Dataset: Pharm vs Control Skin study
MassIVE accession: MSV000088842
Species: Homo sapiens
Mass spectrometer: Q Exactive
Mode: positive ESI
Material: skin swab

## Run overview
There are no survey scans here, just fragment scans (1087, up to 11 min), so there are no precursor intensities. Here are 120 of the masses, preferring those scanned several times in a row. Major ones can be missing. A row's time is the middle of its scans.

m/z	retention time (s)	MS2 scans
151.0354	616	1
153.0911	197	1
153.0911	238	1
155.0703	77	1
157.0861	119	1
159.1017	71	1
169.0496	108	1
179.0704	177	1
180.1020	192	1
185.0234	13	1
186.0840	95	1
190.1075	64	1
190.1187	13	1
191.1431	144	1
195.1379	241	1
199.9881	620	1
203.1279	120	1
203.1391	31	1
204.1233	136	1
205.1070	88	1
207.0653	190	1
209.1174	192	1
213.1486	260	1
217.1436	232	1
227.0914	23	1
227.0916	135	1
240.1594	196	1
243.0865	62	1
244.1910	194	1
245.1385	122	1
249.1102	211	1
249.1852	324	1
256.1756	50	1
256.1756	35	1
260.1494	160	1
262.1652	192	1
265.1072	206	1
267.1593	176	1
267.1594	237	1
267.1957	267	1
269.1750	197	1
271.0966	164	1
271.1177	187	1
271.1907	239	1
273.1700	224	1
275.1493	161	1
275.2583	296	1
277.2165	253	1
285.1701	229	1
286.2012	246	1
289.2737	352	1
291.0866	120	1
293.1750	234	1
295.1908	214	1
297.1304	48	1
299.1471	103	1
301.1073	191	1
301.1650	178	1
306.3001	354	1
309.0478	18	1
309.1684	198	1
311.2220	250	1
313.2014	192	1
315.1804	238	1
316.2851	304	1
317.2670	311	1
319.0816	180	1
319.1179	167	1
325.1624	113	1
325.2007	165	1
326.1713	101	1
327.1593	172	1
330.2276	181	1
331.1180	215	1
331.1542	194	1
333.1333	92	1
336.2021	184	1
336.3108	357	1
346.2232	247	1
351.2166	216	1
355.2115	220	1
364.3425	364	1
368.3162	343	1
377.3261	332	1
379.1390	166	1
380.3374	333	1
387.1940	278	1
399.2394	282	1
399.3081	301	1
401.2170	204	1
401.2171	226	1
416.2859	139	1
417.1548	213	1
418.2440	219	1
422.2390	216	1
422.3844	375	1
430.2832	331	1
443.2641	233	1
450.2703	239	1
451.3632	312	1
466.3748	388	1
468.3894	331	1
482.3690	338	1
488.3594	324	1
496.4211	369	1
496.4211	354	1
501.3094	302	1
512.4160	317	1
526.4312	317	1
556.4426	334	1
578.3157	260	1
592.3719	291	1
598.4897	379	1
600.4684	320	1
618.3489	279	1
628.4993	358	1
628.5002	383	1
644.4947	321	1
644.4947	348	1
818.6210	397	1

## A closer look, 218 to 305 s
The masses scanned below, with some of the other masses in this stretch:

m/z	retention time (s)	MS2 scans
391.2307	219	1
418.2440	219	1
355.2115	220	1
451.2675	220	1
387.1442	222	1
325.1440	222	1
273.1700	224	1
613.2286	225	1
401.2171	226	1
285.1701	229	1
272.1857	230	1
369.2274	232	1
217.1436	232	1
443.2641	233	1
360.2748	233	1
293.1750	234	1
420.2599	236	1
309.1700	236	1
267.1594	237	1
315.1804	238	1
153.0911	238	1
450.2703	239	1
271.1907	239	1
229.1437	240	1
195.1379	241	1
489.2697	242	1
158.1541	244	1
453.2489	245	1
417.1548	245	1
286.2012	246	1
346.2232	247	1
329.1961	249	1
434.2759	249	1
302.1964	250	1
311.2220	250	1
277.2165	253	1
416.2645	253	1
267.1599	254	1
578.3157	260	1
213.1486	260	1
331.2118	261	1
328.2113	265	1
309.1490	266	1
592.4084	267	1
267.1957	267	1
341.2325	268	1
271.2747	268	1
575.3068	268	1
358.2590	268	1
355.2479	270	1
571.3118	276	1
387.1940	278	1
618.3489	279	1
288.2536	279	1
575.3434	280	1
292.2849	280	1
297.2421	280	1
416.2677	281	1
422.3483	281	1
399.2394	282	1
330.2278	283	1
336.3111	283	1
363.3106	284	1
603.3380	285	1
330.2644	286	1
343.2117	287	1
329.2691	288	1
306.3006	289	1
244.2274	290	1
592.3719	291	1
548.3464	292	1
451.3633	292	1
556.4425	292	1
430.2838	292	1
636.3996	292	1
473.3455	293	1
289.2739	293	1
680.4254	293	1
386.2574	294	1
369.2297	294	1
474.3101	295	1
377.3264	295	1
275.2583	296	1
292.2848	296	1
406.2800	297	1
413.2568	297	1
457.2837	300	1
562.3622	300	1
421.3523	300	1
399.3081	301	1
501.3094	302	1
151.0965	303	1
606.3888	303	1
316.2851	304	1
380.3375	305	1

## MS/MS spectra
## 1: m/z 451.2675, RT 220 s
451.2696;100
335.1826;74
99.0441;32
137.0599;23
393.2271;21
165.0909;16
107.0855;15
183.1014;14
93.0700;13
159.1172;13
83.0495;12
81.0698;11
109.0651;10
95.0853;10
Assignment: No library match. Formula: undetermined. By mass alone: 159.1172 C12H15+, 137.0599 C8H9O2+, 109.0651 C7H9O+, 107.0855 C8H11+, 99.0441 C5H7O2+, 95.0853 C7H11+, 93.0700 C7H9+, 83.0495 C5H7O+, 81.0698 C6H9+.

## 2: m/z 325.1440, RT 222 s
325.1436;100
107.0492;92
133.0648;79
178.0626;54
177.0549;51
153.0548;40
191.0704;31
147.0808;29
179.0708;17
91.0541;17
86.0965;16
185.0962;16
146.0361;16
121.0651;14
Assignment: The ion is best explained as C20H21O4+.
Assigned peaks:
  91.0541 = C7H7+
  107.0492 = C7H7O+
  121.0651 = C8H9O+
  133.0648 = C9H9O+ (loss of C11H12O3)
  146.0361 = C9H6O2+•
  147.0808 = C10H11O+ (loss of C10H10O3)
  153.0548 = C8H9O3+ (loss of C12H12O)
  177.0549 = C10H9O3+ (loss of C10H12O)
  178.0626 = C10H10O3+•
  179.0708 = C10H11O3+ (loss of C10H10O)
  185.0962 = C13H13O+ (loss of C7H8O3)
  191.0704 = C11H11O3+ (loss of C9H10O)
  325.1436 = precursor

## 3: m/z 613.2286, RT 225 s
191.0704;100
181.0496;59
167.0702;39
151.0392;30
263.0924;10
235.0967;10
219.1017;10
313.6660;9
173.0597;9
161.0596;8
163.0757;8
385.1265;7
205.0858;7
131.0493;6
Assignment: Likely formula C32H36O12 ([M+H]+, ion C32H37O12+). Estimated probability 0.93. Class: Furanoid lignans.
Assigned peaks:
  131.0493 = C9H7O+
  151.0392 = C8H7O3+
  161.0596 = C10H9O2+
  163.0757 = C10H11O2+
  167.0702 = C9H11O3+
  173.0597 = C11H9O2+
  181.0496 = C9H9O4+
  191.0704 = C11H11O3+
  205.0858 = C12H13O3+
  219.1017 = C13H15O3+
  235.0967 = C13H15O4+
  263.0924 = C14H15O5+

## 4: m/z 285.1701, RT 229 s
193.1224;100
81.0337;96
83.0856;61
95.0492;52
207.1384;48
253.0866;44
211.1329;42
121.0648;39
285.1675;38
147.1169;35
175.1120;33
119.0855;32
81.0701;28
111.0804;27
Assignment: The ion is C15H25O5+. Estimated probability 1.00.
Assigned peaks:
  81.0337 = C5H5O+
  81.0701 = C6H9+
  83.0856 = C6H11+
  95.0492 = C6H7O+ (loss of C9H18O4)
  111.0804 = C7H11O+ (loss of C8H14O4)
  119.0855 = C9H11+ (loss of C6H14O5)
  121.0648 = C8H9O+ (loss of C7H16O4)
  147.1169 = C11H15+ (loss of C4H10O5)
  175.1120 = C12H15O+
  193.1224 = C12H17O2+ (loss of C3H8O3)
  207.1384 = C13H19O2+ (loss of C2H6O3)
  211.1329 = C12H19O3+ (loss of C3H6O2)
  285.1675 = precursor

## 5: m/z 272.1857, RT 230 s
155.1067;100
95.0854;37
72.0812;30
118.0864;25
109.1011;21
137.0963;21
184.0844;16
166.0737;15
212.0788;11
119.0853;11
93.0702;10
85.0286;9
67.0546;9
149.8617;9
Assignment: Likely formula C14H25NO4 ([M+H]+, ion C14H26NO4+). Estimated probability 0.92. Class: Carboxylic acids and derivatives.
Assigned peaks:
  67.0546 = C5H7+
  72.0812 = C4H10N+
  85.0286 = C4H5O2+ (loss of C10H21NO2)
  93.0702 = C7H9+ (loss of C7H17NO4)
  95.0854 = C7H11+ (loss of C7H15NO4)
  109.1011 = C8H13+ (loss of C6H13NO4)
  118.0864 = C5H12NO2+ (loss of C9H14O2)
  119.0853 = C9H11+
  137.0963 = C9H13O+ (loss of C5H13NO3)
  155.1067 = C9H15O2+ (loss of C5H11NO2)

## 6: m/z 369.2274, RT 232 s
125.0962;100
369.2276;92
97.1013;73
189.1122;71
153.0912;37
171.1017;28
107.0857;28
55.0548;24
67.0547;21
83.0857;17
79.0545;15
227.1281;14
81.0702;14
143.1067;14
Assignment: Level 3: related to the [M+H-H2O]+ ion of 2-[5-[2-[2-[5-(2-oxopropyl)oxolan-2-yl]propanoyloxy]butyl]oxolan-2-yl]propanoic acid, CCC(CC1CCC(C(C)C(=O)O)O1)OC(=O)C(C)C1CCC(CC(C)=O)O1, with -C (-12.0000 Da). (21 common, 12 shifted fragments) Ion formula C20H33O6+. The formula is firmer than the structure.
Assigned peaks:
  55.0548 = C4H7+
  67.0547 = C5H7+
  79.0545 = C6H7+
  81.0702 = C6H9+
  83.0857 = C6H11+
  97.1013 = C7H13+
  107.0857 = C8H11+
  125.0962 = C8H13O+
  153.0912 = C9H13O2+
  171.1017 = C9H15O3+ (loss of C11H18O3)
  189.1122 = C9H17O4+ (loss of C11H16O2)
  369.2276 = precursor

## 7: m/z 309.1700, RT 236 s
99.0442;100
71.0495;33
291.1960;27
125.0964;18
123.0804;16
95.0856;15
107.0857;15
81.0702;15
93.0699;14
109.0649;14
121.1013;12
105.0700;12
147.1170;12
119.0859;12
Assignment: The ion is C17H25O5+. Estimated probability 0.96.
Assigned peaks:
  71.0495 = C4H7O+
  81.0702 = C6H9+
  93.0699 = C7H9+
  95.0856 = C7H11+
  99.0442 = C5H7O2+
  105.0700 = C8H9+
  107.0857 = C8H11+
  109.0649 = C7H9O+
  119.0859 = C9H11+ (loss of C8H14O5)
  121.1013 = C9H13+ (loss of C8H12O5)
  123.0804 = C8H11O+ (loss of C9H14O4)
  125.0964 = C8H13O+ (loss of C9H12O4)
  147.1170 = C11H15+ (loss of C6H10O5)

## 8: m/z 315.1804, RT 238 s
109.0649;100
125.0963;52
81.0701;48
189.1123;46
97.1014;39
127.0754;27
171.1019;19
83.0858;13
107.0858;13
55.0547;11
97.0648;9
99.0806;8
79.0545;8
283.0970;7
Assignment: The ion is C16H27O6+. Estimated probability 0.99.
Assigned peaks:
  55.0547 = C4H7+
  79.0545 = C6H7+
  81.0701 = C6H9+
  83.0858 = C6H11+
  97.0648 = C6H9O+
  97.1014 = C7H13+
  99.0806 = C6H11O+
  107.0858 = C8H11+
  109.0649 = C7H9O+
  125.0963 = C8H13O+ (loss of C8H14O5)
  127.0754 = C7H11O2+ (loss of C9H16O4)
  171.1019 = C9H15O3+ (loss of C7H12O3)
  189.1123 = C9H17O4+ (loss of C7H10O2)

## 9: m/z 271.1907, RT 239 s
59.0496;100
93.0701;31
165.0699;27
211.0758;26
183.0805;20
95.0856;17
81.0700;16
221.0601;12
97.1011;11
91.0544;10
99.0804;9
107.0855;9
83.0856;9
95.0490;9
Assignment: The ion is C15H27O4+. Estimated probability 0.99.
Assigned peaks:
  59.0496 = C3H7O+
  81.0700 = C6H9+ (loss of C9H18O4)
  83.0856 = C6H11+ (loss of C9H16O4)
  91.0544 = C7H7+
  93.0701 = C7H9+ (loss of C8H18O4)
  95.0490 = C6H7O+ (loss of C9H20O3)
  95.0856 = C7H11+ (loss of C8H16O4)
  97.1011 = C7H13+ (loss of C8H14O4)
  99.0804 = C6H11O+ (loss of C9H16O3)
  107.0855 = C8H11+ (loss of C7H16O4)

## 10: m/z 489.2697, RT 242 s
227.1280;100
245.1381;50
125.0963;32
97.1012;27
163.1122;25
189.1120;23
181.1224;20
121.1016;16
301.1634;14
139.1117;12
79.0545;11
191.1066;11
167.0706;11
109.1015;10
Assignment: The ion is C24H41O10+. Estimated probability 0.98.
Assigned peaks:
  79.0545 = C6H7+
  97.1012 = C7H13+
  109.1015 = C8H13+
  121.1016 = C9H13+
  125.0963 = C8H13O+
  139.1117 = C9H15O+
  163.1122 = C11H15O+
  167.0706 = C9H11O3+
  181.1224 = C11H17O2+
  189.1120 = C9H17O4+
  191.1066 = C12H15O2+
  227.1280 = C12H19O4+
  245.1381 = C12H21O5+

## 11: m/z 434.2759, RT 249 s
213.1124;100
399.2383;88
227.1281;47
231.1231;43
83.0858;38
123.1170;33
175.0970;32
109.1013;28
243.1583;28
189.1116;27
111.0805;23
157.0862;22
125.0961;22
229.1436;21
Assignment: Likely formula C21H36O8 ([M+NH4]+, ion C21H40NO8+). Estimated probability 0.98.
Assigned peaks:
  83.0858 = C6H11+
  109.1013 = C8H13+
  111.0805 = C7H11O+
  123.1170 = C9H15+
  125.0961 = C8H13O+
  157.0862 = C8H13O3+
  175.0970 = C8H15O4+
  189.1116 = C9H17O4+
  213.1124 = C11H17O4+
  227.1281 = C12H19O4+
  229.1436 = C12H21O4+
  231.1231 = C11H19O5+
  399.2383 = C21H35O7+ (loss of H2O + NH3)

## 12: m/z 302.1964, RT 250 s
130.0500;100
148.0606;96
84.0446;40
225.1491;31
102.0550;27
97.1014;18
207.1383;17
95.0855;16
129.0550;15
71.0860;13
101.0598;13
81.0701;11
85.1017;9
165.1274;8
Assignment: Likely Glu-C10:0, CCCCCCCCCC(=O)NC(CCC(=O)O)C(=O)O (C15H27NO5, [M+H]+). Estimated probability 0.76. Class: Carboxylic acids and derivatives.
Candidates for C15H27NO5 [M+H]+, with the chance of each:
  76% Glu-C10:0, CCCCCCCCCC(=O)NC(CCC(=O)O)C(=O)O
  24% other
Assigned peaks:
  71.0860 = C5H11+ (*CCCCC)
  81.0701 = C6H9+
  84.0446 = C4H6NO+
  85.1017 = C6H13+ (*CCCCCC)
  95.0855 = C7H11+
  97.1014 = C7H13+
  101.0598 = C5H9O2+
  102.0550 = C4H8NO2+
  129.0550 = C6H9O3+ (loss of C9H19NO2)
  130.0500 = C5H8NO3+ (loss of C10H20O2)
  148.0606 = C5H10NO4+ (*NC(CCC(=O)O)C(=O)O)
  165.1274 = C11H17O+ (loss of C4H11NO4)
  207.1383 = C13H19O2+
  225.1491 = C13H21O3+ (loss of C2H7NO2)

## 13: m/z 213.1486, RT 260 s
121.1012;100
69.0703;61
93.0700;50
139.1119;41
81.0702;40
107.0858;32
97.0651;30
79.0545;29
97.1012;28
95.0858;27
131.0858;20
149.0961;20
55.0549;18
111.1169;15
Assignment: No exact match. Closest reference: 10-Methoxy-10-oxodecanoic acid, COC(=O)CCCCCCCCC(=O)O ([M+H-H2O]+ 199.1329), shifted by +14.0157 (+CH2). 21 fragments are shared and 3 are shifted. That gives C12H21O3+. Most simply one more CH2 (methylated form or homolog), position undetermined. Treat the relationship as a lead only.
Assigned peaks:
  55.0549 = C4H7+ (loss of C8H14O3)
  69.0703 = C5H9+ (loss of C7H12O3)
  79.0545 = C6H7+ (loss of C6H14O3)
  81.0702 = C6H9+ (loss of C6H12O3)
  93.0700 = C7H9+ (loss of C5H12O3)
  95.0858 = C7H11+ (loss of C5H10O3)
  97.0651 = C6H9O+ (loss of C6H12O2)
  97.1012 = C7H13+ (loss of C5H8O3)
  107.0858 = C8H11+ (loss of C4H10O3)
  111.1169 = C8H15+ (loss of C4H6O3)
  121.1012 = C9H13+ (loss of C3H8O3)
  131.0858 = C10H11+
  139.1119 = C9H15O+ (loss of C3H6O2)
  149.0961 = C10H13O+

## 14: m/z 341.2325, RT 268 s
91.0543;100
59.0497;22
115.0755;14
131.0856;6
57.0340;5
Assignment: Likely formula C19H32O5 ([M+H]+, ion C19H33O5+). Estimated probability 0.90.
Assigned peaks:
  57.0340 = C3H5O+
  59.0497 = C3H7O+
  91.0543 = C7H7+
  115.0755 = C6H11O2+
  131.0856 = C10H11+

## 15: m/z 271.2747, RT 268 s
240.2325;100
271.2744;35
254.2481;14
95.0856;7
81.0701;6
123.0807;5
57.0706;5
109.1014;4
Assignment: Likely formula C16H34N2O ([M+H]+, ion C16H35N2O+). Estimated probability 0.98.
Candidates for C16H34N2O [M+H]+, with the chance of each:
  49% N-[3-(methylamino)propyl]dodecanamide, CCCCCCCCCCCC(=O)NCCCNC
  51% other
Assigned peaks:
  57.0706 = C4H9+
  81.0701 = C6H9+
  95.0856 = C7H11+
  109.1014 = C8H13+
  123.0807 = C8H11O+
  240.2325 = C15H30NO+ (loss of CH5N)
  254.2481 = C16H32NO+ (loss of NH3)
  271.2744 = precursor

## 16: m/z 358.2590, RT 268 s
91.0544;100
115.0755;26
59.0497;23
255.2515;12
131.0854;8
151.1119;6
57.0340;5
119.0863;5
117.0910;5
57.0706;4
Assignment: Comes out with scan 14, and together they fit one molecule, C19H32O5, as [M+H]+ there and [M+NH4]+ here. [M+NH4]+ of C19H32O5; a weak lead is 2-[2-[2-(2-phenylmethoxypropoxy)propoxy]propoxy]propan-1-ol, CC(CO)OCC(C)OCC(C)OCC(C)OCc1ccccc1 or something close to it. Estimated probability 0.50.
Candidates for C19H32O5 [M+NH4]+, with the chance of each:
  39% 2-[2-[2-(2-phenylmethoxypropoxy)propoxy]propoxy]propan-1-ol, CC(CO)OCC(C)OCC(C)OCC(C)OCc1ccccc1
  61% other
Assigned peaks:
  57.0340 = C3H5O+
  57.0706 = C4H9+
  59.0497 = C3H7O+
  91.0544 = C7H7+
  115.0755 = C6H11O2+
  117.0910 = C6H13O2+
  119.0863 = C9H11+
  131.0854 = C10H11+
  151.1119 = C10H15O+

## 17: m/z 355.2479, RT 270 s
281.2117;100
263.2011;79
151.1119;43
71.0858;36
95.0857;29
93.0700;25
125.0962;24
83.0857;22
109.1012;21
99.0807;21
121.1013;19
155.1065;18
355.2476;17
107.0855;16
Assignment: Likely formula C20H34O5 ([M+H]+, ion C20H35O5+). Estimated probability 0.78.
Assigned peaks:
  71.0858 = C5H11+
  83.0857 = C6H11+
  93.0700 = C7H9+
  95.0857 = C7H11+
  99.0807 = C6H11O+
  107.0855 = C8H11+
  109.1012 = C8H13+
  121.1013 = C9H13+
  125.0962 = C8H13O+
  151.1119 = C10H15O+
  155.1065 = C9H15O2+
  263.2011 = C17H27O2+ (loss of C3H8O3)
  281.2117 = C17H29O3+ (loss of C3H6O2)
  355.2476 = precursor

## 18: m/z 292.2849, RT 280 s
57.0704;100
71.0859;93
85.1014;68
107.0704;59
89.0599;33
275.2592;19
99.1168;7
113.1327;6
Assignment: Likely formula C16H34O3 ([M+NH4]+, ion C16H38NO3+). Estimated probability 0.96. Class: Organooxygen compounds.
Candidates for C16H34O3 [M+NH4]+, with the chance of each:
  44% 2-(2-dodecoxyethoxy)ethanol, CCCCCCCCCCCCOCCOCCO
  3% 2-[2-(10-methylundecoxy)ethoxy]ethanol, CC(C)CCCCCCCCCOCCOCCO
  53% other
Assigned peaks:
  57.0704 = C4H9+
  71.0859 = C5H11+
  85.1014 = C6H13+
  99.1168 = C7H15+
  107.0704 = C4H11O3+ (loss of C12H27N)
  113.1327 = C8H17+
  275.2592 = C16H35O3+ (loss of NH3)

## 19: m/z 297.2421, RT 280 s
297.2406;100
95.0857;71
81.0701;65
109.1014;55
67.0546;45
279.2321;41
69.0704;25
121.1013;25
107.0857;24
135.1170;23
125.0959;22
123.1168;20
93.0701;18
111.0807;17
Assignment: C18H32O3, [M+H]+: FA 18:2;O or an isomer (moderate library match). Belongs to fatty acid.
Assigned peaks:
  67.0546 = C5H7+
  69.0704 = C5H9+
  81.0701 = C6H9+
  93.0701 = C7H9+
  95.0857 = C7H11+
  107.0857 = C8H11+ (loss of C10H22O3)
  109.1014 = C8H13+ (loss of C10H20O3)
  111.0807 = C7H11O+ (loss of C11H22O2)
  121.1013 = C9H13+ (loss of C9H20O3)
  123.1168 = C9H15+ (loss of C9H18O3)
  125.0959 = C8H13O+ (loss of C10H20O2)
  135.1170 = C10H15+ (loss of C8H18O3)
  279.2321 = C18H31O2+ (loss of H2O)
  297.2406 = precursor

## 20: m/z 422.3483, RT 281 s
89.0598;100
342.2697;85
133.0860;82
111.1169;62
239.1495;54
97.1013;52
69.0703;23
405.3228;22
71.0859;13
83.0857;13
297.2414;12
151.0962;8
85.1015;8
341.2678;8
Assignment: Likely formula C22H44O6 ([M+NH4]+, ion C22H48NO6+). Estimated probability 0.96. Class: Organooxygen compounds.
Candidates for C22H44O6 [M+NH4]+, with the chance of each:
  14% CCCCCCC=CCCCCOCCOCCOCCOCCOCCO (in silico)
  86% other
Assigned peaks:
  69.0703 = C5H9+
  71.0859 = C5H11+
  83.0857 = C6H11+
  85.1015 = C6H13+
  97.1013 = C7H13+
  111.1169 = C8H15+
  151.0962 = C6H15O4+
  239.1495 = C10H23O6+ (loss of C12H25N)

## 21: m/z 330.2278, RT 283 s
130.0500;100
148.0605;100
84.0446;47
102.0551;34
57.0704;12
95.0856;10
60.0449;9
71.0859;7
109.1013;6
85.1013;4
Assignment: glutamate dodecanoic acid, C17H31NO5, [M+H]+, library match (level 2). SMILES CCCCCCCCCCCC(=O)NC(CCC(=O)O)C(=O)O Chain isomers are possible.
Assigned peaks:
  57.0704 = C4H9+
  71.0859 = C5H11+
  84.0446 = C4H6NO+
  85.1013 = C6H13+
  95.0856 = C7H11+
  102.0551 = C4H8NO2+
  109.1013 = C8H13+
  130.0500 = C5H8NO3+
  148.0605 = C5H10NO4+ (loss of C12H22O)

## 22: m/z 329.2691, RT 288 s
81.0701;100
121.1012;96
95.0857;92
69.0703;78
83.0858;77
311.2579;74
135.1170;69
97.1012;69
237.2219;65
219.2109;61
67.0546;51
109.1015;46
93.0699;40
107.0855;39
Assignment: Lipid MG 16:1 (C19H36O4, [M+H]+); chains and positions are not fixed. Estimated probability 0.98.
Assigned peaks:
  67.0546 = C5H7+
  69.0703 = C5H9+
  81.0701 = C6H9+
  83.0858 = C6H11+
  93.0699 = C7H9+
  95.0857 = C7H11+
  97.1012 = C7H13+
  107.0855 = C8H11+
  109.1015 = C8H13+
  121.1012 = C9H13+
  135.1170 = C10H15+
  219.2109 = C16H27+
  237.2219 = C16H29O+ (loss of C3H8O3)
  311.2579 = C19H35O3+ (loss of H2O)

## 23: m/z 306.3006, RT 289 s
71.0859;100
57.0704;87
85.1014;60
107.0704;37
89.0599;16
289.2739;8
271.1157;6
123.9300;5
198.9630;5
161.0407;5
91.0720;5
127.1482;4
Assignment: Likely formula C17H36O3 ([M+NH4]+, ion C17H40NO3+). Estimated probability 0.94. Class: Organooxygen compounds.
Candidates for C17H36O3 [M+NH4]+, with the chance of each:
  7% 2-[2-(11-methyldodecoxy)ethoxy]ethanol, CC(C)CCCCCCCCCCOCCOCCO
  6% 2-(2-tridecoxyethoxy)ethanol, CCCCCCCCCCCCCOCCOCCO
  87% other
Assigned peaks:
  57.0704 = C4H9+
  71.0859 = C5H11+
  85.1014 = C6H13+
  107.0704 = C4H11O3+ (loss of C13H29N)
  127.1482 = C9H19+
  289.2739 = C17H37O3+ (loss of NH3)

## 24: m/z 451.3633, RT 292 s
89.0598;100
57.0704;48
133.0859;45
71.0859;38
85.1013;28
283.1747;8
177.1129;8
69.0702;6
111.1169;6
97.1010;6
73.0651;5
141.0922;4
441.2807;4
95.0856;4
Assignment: [M+H]+ of C24H50O7; a weak lead is Hexaethylene glycol monododecyl ether, CCCCCCCCCCCCOCCOCCOCCOCCOCCOCCO or something close to it. Estimated probability 0.55.
Assigned peaks:
  57.0704 = C4H9+
  69.0702 = C5H9+
  71.0859 = C5H11+
  73.0651 = C4H9O+
  85.1013 = C6H13+
  95.0856 = C7H11+
  97.1010 = C7H13+
  111.1169 = C8H15+
  283.1747 = C12H27O7+ (loss of C12H24)

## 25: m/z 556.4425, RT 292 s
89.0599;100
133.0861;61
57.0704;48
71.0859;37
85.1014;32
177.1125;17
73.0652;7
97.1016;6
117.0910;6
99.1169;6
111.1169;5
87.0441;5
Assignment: [M+NH4]+ of C28H58O9; probably Octaethylene glycol monododecyl ether, CCCCCCCCCCCCOCCOCCOCCOCCOCCOCCOCCOCCO or a near isomer. Estimated probability 0.74. Class: Organooxygen compounds.
Assigned peaks:
  57.0704 = C4H9+
  71.0859 = C5H11+
  73.0652 = C4H9O+
  85.1014 = C6H13+
  87.0441 = C4H7O2+
  89.0599 = C4H9O2+
  97.1016 = C7H13+
  99.1169 = C7H15+
  111.1169 = C8H15+
  117.0910 = C6H13O2+
  133.0861 = C6H13O3+
  177.1125 = C8H17O4+

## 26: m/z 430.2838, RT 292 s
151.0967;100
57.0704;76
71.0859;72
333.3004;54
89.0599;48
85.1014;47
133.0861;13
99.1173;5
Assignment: [M+NH4]+ of C19H40O7S; a weak lead is 2-[2-(2-tridecoxyethoxy)ethoxy]ethyl hydrogen sulfate, CCCCCCCCCCCCCOCCOCCOCCOS(=O)(=O)O or something close to it. Estimated probability 0.66.
Assigned peaks:
  57.0704 = C4H9+
  71.0859 = C5H11+
  85.1014 = C6H13+
  89.0599 = C4H9O2+
  99.1173 = C7H15+
  133.0861 = C6H13O3+
  151.0967 = C6H15O4+
  333.3004 = C19H41O4+ (loss of H3NO3S)

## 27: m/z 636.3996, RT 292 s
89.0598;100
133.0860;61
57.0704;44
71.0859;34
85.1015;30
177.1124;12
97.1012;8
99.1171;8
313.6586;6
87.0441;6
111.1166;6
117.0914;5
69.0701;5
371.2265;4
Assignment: Likely formula C28H58O12S ([M+NH4]+, ion C28H62NO12S+). Estimated probability 0.82. Class: Organic sulfuric acids and derivatives.
Candidates for C28H58O12S [M+NH4]+, with the chance of each:
  50% CCCCCCCCCCCCOCCOCCOCCOCCOCCOCCOCCOCCOS(=O)(=O)O
  50% other
Assigned peaks:
  57.0704 = C4H9+
  69.0701 = C5H9+
  71.0859 = C5H11+
  85.1015 = C6H13+
  87.0441 = C4H7O2+
  89.0598 = C4H9O2+
  97.1012 = C7H13+
  99.1171 = C7H15+
  111.1166 = C8H15+
  117.0914 = C6H13O2+
  133.0860 = C6H13O3+
  177.1124 = C8H17O4+

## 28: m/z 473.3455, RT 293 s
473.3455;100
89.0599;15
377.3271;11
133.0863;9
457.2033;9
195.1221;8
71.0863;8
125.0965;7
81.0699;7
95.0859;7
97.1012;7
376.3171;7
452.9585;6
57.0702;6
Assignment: Comes out with scan 24, and the two masses fit one molecule, C24H50O7, as [M+H]+ there and [M+Na]+ here. The ion is then C24H50NaO7+.
Assigned peaks:
  57.0702 = C4H9+
  71.0863 = C5H11+
  81.0699 = C6H9+
  95.0859 = C7H11+
  97.1012 = C7H13+
  125.0965 = C8H13O+
  195.1221 = C8H19O5+
  377.3271 = C21H45O5+ (loss of C3H5NaO2)
  473.3455 = precursor

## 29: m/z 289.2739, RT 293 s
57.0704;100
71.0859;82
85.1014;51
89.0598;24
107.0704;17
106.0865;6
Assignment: Comes out with scan 23, and together they fit one molecule, C17H36O3, as [M+NH4]+ there and [M+H]+ here. That would make the ion C17H37O3+.
Assigned peaks:
  57.0704 = C4H9+
  71.0859 = C5H11+
  85.1014 = C6H13+
  107.0704 = C4H11O3+ (loss of C13H26)

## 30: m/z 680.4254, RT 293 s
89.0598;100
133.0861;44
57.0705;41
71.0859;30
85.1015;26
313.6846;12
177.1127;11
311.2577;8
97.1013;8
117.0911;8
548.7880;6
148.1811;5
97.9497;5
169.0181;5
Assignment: [M+NH4]+ of C30H62O13S; a weak lead is CCCCCCCCCCCCOCCOCCOCCOCCOCCOCCOCCOCCOCCOS(=O)(=O)O or something close to it. Estimated probability 0.54.
Assigned peaks:
  57.0705 = C4H9+
  71.0859 = C5H11+
  85.1015 = C6H13+
  89.0598 = C4H9O2+
  97.1013 = C7H13+
  117.0911 = C6H13O2+
  133.0861 = C6H13O3+
  177.1127 = C8H17O4+
  311.2577 = C19H35O3+

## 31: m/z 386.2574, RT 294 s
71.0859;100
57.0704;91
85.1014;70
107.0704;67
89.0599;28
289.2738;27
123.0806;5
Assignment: [M+NH4]+ of C17H36O6S; a weak lead is 2-(2-tridecoxyethoxy)ethyl hydrogen sulfate, CCCCCCCCCCCCCOCCOCCOS(=O)(=O)O or something close to it. Estimated probability 0.52. Class: Organic sulfuric acids and derivatives.
Candidates for C17H36O6S [M+NH4]+, with the chance of each:
  39% 2-(2-tridecoxyethoxy)ethyl hydrogen sulfate, CCCCCCCCCCCCCOCCOCCOS(=O)(=O)O
  61% other
Assigned peaks:
  57.0704 = C4H9+
  71.0859 = C5H11+
  85.1014 = C6H13+
  89.0599 = C4H9O2+
  107.0704 = C4H11O3+
  123.0806 = C8H11O+
  289.2738 = C17H37O3+ (loss of H3NO3S)

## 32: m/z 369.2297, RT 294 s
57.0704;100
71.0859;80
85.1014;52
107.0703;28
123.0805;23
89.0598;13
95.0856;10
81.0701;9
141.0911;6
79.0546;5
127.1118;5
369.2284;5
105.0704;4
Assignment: Appears at about the same time as scan 31, and together they fit one molecule, C17H36O6S, as [M+NH4]+ there and [M+H]+ here. [M+H]+ of C17H36O6S; a weak lead is 2-(2-tridecoxyethoxy)ethyl hydrogen sulfate, CCCCCCCCCCCCCOCCOCCOS(=O)(=O)O or something close to it. Estimated probability 0.57. Class: Organic sulfuric acids and derivatives.
Assigned peaks:
  57.0704 = C4H9+
  71.0859 = C5H11+
  79.0546 = C6H7+
  81.0701 = C6H9+
  85.1014 = C6H13+
  89.0598 = C4H9O2+
  95.0856 = C7H11+
  105.0704 = C8H9+
  107.0703 = C4H11O3+
  123.0805 = C8H11O+
  127.1118 = C8H15O+
  141.0911 = C8H13O2+
  369.2284 = precursor

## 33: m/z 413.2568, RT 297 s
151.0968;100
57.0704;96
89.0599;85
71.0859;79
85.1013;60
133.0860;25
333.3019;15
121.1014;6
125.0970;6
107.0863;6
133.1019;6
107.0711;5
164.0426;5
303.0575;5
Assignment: Appears at about the same time as scan 26, and the two masses fit one molecule, C19H40O7S, as [M+NH4]+ there and [M+H]+ here. The ion is then C19H41O7S+.
Assigned peaks:
  57.0704 = C4H9+
  71.0859 = C5H11+
  85.1013 = C6H13+
  89.0599 = C4H9O2+
  107.0711 = C4H11O3+
  107.0863 = C8H11+
  121.1014 = C9H13+
  125.0970 = C8H13O+
  133.0860 = C6H13O3+
  133.1019 = C10H13+
  151.0968 = C6H15O4+

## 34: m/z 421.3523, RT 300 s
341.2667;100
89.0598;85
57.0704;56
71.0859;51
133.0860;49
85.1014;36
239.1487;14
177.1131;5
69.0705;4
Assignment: The ion is C23H49O6+. Estimated probability 0.99. Class: Organooxygen compounds.
Assigned peaks:
  57.0704 = C4H9+
  69.0705 = C5H9+
  71.0859 = C5H11+
  85.1014 = C6H13+
  239.1487 = C10H23O6+ (loss of C13H26)

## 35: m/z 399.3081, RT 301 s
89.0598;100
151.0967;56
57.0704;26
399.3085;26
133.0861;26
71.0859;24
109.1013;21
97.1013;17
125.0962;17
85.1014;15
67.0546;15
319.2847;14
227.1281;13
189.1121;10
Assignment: Likely formula C21H44O5 ([M+Na]+, ion C21H44NaO5+). Another ion of the same compound would help confirm this. Estimated probability 0.75.
Assigned peaks:
  57.0704 = C4H9+
  67.0546 = C5H7+
  71.0859 = C5H11+
  85.1014 = C6H13+
  97.1013 = C7H13+
  109.1013 = C8H13+
  125.0962 = C8H13O+
  151.0967 = C6H15O4+
  189.1121 = C9H17O4+
  319.2847 = C18H39O4+ (loss of C3H5NaO)
  399.3085 = precursor

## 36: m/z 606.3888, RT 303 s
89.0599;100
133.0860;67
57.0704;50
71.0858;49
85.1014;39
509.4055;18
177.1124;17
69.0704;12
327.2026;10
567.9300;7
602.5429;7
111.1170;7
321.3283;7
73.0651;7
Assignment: [M+NH4]+ of C27H56O11S; a weak lead is CCCCCCCCCCCCCOCCOCCOCCOCCOCCOCCOCCOS(=O)(=O)O or something close to it. Estimated probability 0.64. Class: Organic sulfuric acids and derivatives.
Assigned peaks:
  57.0704 = C4H9+
  69.0704 = C5H9+
  71.0858 = C5H11+
  73.0651 = C4H9O+
  85.1014 = C6H13+
  89.0599 = C4H9O2+
  111.1170 = C8H15+
  133.0860 = C6H13O3+
  177.1124 = C8H17O4+
  327.2026 = C14H31O8+
  509.4055 = C27H57O8+ (loss of H3NO3S)

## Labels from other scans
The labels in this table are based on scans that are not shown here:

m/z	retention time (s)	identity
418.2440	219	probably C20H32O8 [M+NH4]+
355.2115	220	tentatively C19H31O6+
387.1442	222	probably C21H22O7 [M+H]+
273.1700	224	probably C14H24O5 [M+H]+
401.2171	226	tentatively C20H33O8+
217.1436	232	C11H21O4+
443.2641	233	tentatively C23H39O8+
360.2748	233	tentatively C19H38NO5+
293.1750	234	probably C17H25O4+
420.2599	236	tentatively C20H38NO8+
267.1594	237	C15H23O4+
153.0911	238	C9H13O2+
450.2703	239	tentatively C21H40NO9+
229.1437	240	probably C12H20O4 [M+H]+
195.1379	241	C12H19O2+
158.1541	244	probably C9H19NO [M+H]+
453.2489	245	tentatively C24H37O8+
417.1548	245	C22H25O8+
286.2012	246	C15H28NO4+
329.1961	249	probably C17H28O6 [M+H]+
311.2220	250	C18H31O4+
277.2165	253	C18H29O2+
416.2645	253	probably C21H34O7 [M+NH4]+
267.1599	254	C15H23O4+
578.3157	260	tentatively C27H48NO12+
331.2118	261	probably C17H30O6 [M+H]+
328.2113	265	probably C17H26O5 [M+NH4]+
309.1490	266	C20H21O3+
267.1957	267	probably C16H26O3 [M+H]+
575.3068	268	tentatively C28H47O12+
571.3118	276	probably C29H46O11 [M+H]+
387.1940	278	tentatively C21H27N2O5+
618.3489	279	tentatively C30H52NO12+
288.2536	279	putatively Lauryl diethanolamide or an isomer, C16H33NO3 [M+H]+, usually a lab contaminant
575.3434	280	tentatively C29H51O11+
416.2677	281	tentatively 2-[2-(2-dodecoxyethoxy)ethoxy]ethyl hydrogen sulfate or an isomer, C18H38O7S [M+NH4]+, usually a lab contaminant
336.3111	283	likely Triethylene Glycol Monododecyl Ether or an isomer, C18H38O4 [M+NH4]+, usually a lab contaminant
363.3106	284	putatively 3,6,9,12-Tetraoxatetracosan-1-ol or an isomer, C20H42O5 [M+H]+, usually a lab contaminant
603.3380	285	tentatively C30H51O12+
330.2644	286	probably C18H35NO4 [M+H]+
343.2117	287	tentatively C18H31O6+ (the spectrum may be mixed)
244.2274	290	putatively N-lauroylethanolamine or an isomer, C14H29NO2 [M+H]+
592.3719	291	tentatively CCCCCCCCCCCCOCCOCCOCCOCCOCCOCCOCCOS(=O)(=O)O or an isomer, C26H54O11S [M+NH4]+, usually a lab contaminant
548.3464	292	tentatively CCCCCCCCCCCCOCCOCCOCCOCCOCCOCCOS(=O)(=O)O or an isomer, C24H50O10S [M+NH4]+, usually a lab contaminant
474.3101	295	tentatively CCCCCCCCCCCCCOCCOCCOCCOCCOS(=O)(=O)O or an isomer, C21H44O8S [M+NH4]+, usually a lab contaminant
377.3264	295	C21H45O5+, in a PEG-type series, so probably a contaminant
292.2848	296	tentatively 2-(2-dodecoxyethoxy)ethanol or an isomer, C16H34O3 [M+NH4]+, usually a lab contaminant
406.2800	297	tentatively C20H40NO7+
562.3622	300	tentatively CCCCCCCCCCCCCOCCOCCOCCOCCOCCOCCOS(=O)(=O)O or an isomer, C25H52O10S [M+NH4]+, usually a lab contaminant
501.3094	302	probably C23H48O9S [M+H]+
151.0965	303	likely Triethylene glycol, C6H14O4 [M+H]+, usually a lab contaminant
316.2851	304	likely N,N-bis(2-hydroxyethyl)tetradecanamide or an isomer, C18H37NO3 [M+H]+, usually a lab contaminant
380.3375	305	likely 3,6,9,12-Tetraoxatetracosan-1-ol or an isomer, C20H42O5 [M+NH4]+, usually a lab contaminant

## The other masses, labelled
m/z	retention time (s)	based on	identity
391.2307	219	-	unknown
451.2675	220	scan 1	unknown
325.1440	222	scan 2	C20H21O4+
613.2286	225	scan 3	probably C32H36O12 [M+H]+
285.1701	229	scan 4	C15H25O5+
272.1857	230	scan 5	probably C14H25NO4 [M+H]+
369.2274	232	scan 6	C20H33O6+
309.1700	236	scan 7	C17H25O5+
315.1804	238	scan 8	C16H27O6+
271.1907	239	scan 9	C15H27O4+
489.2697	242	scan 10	C24H41O10+
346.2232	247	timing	probably [M+NH4]+ of the molecule that gives 329.1961 (C17H28O6)
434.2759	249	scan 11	probably C21H36O8 [M+NH4]+
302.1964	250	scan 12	likely Glu-C10:0, C15H27NO5 [M+H]+
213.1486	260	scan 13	C12H21O3+
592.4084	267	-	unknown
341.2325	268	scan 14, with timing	probably [M+H]+ of the molecule that gives 358.2590 (C19H32O5)
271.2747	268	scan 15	probably C16H34N2O [M+H]+
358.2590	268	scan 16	tentatively 2-[2-[2-(2-phenylmethoxypropoxy)propoxy]propoxy]propan-1-ol or an isomer, C19H32O5 [M+NH4]+
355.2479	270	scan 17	probably C20H34O5 [M+H]+
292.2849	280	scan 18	probably C16H34O3 [M+NH4]+, in a PEG-type series, so probably a contaminant
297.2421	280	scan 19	tentatively FA 18:2;O or an isomer, C18H32O3 [M+H]+
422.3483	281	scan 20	probably C22H44O6 [M+NH4]+
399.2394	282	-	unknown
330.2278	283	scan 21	putatively glutamate dodecanoic acid or an isomer, C17H31NO5 [M+H]+
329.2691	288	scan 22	MG 16:1, C19H36O4 [M+H]+
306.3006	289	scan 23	probably C17H36O3 [M+NH4]+, in a PEG-type series, so probably a contaminant
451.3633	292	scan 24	tentatively Hexaethylene glycol monododecyl ether or an isomer, C24H50O7 [M+H]+, usually a lab contaminant
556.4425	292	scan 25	likely Octaethylene glycol monododecyl ether or an isomer, C28H58O9 [M+NH4]+, usually a lab contaminant
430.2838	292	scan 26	tentatively 2-[2-(2-tridecoxyethoxy)ethoxy]ethyl hydrogen sulfate or an isomer, C19H40O7S [M+NH4]+, usually a lab contaminant
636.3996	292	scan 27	probably C28H58O12S [M+NH4]+, in a PEG-type series, so probably a contaminant
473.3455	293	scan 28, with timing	probably [M+Na]+ of the molecule that gives 451.3633 (tentatively Hexaethylene glycol monododecyl ether or an isomer), usually a lab contaminant
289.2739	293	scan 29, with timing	probably [M+H]+ of the molecule that gives 306.3006 (C17H36O3), in a PEG-type series, so probably a contaminant
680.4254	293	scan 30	tentatively CCCCCCCCCCCCOCCOCCOCCOCCOCCOCCOCCOCCOCCOS(=O)(=O)O or an isomer, C30H62O13S [M+NH4]+, usually a lab contaminant
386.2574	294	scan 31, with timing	probably [M+NH4]+ of the molecule that gives 369.2297 (tentatively 2-(2-tridecoxyethoxy)ethyl hydrogen sulfate or an isomer), usually a lab contaminant
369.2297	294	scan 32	tentatively 2-(2-tridecoxyethoxy)ethyl hydrogen sulfate or an isomer, C17H36O6S [M+H]+, usually a lab contaminant
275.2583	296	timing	probably [M+H]+ of the molecule that gives 292.2848 (tentatively 2-(2-dodecoxyethoxy)ethanol or an isomer), usually a lab contaminant
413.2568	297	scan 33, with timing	probably [M+H]+ of the molecule that gives 430.2838 (C19H40O7S), usually a lab contaminant
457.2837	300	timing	probably [M+H]+ of the molecule that gives 474.3101 (tentatively CCCCCCCCCCCCCOCCOCCOCCOCCOS(=O)(=O)O or an isomer), usually a lab contaminant
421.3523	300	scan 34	C23H49O6+, in a PEG-type series, so probably a contaminant
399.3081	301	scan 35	probably C21H44O5 [M+Na]+
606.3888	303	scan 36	tentatively CCCCCCCCCCCCCOCCOCCOCCOCCOCCOCCOCCOS(=O)(=O)O or an isomer, C27H56O11S [M+NH4]+, usually a lab contaminant

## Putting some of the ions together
- At 249 s, 2 masses probably come from one molecule, C17H28O6: 329.1961 [M+H]+ and 346.2232 [M+NH4]+.
- At 268 s, 2 masses probably come from one molecule, tentatively 2-[2-[2-(2-phenylmethoxypropoxy)propoxy]propoxy]propan-1-ol or an isomer (C19H32O5): 358.2590 [M+NH4]+ and 341.2325 [M+H]+.
- At 289 s, 2 masses probably come from one molecule, C17H36O3, in a PEG-type series, so probably a contaminant: 306.3006 [M+NH4]+ and 289.2739 [M+H]+.
- At 292 s, 2 masses probably come from one molecule, tentatively Hexaethylene glycol monododecyl ether or an isomer (C24H50O7), usually a lab contaminant: 451.3633 [M+H]+ and 473.3455 [M+Na]+.
- At 292 s, 2 masses probably come from one molecule, tentatively 2-[2-(2-tridecoxyethoxy)ethoxy]ethyl hydrogen sulfate or an isomer (C19H40O7S), usually a lab contaminant: 430.2838 [M+NH4]+ and 413.2568 [M+H]+.
- At 294 s, 2 masses probably come from one molecule, tentatively 2-(2-tridecoxyethoxy)ethyl hydrogen sulfate or an isomer (C17H36O6S), usually a lab contaminant: 369.2297 [M+H]+ and 386.2574 [M+NH4]+.
- At 295 s, 2 masses probably come from one molecule, tentatively CCCCCCCCCCCCCOCCOCCOCCOCCOS(=O)(=O)O or an isomer (C21H44O8S), usually a lab contaminant: 474.3101 [M+NH4]+ and 457.2837 [M+H]+.
- At 296 s, 2 masses probably come from one molecule, tentatively 2-(2-dodecoxyethoxy)ethanol or an isomer (C16H34O3), usually a lab contaminant: 292.2848 [M+NH4]+ and 275.2583 [M+H]+.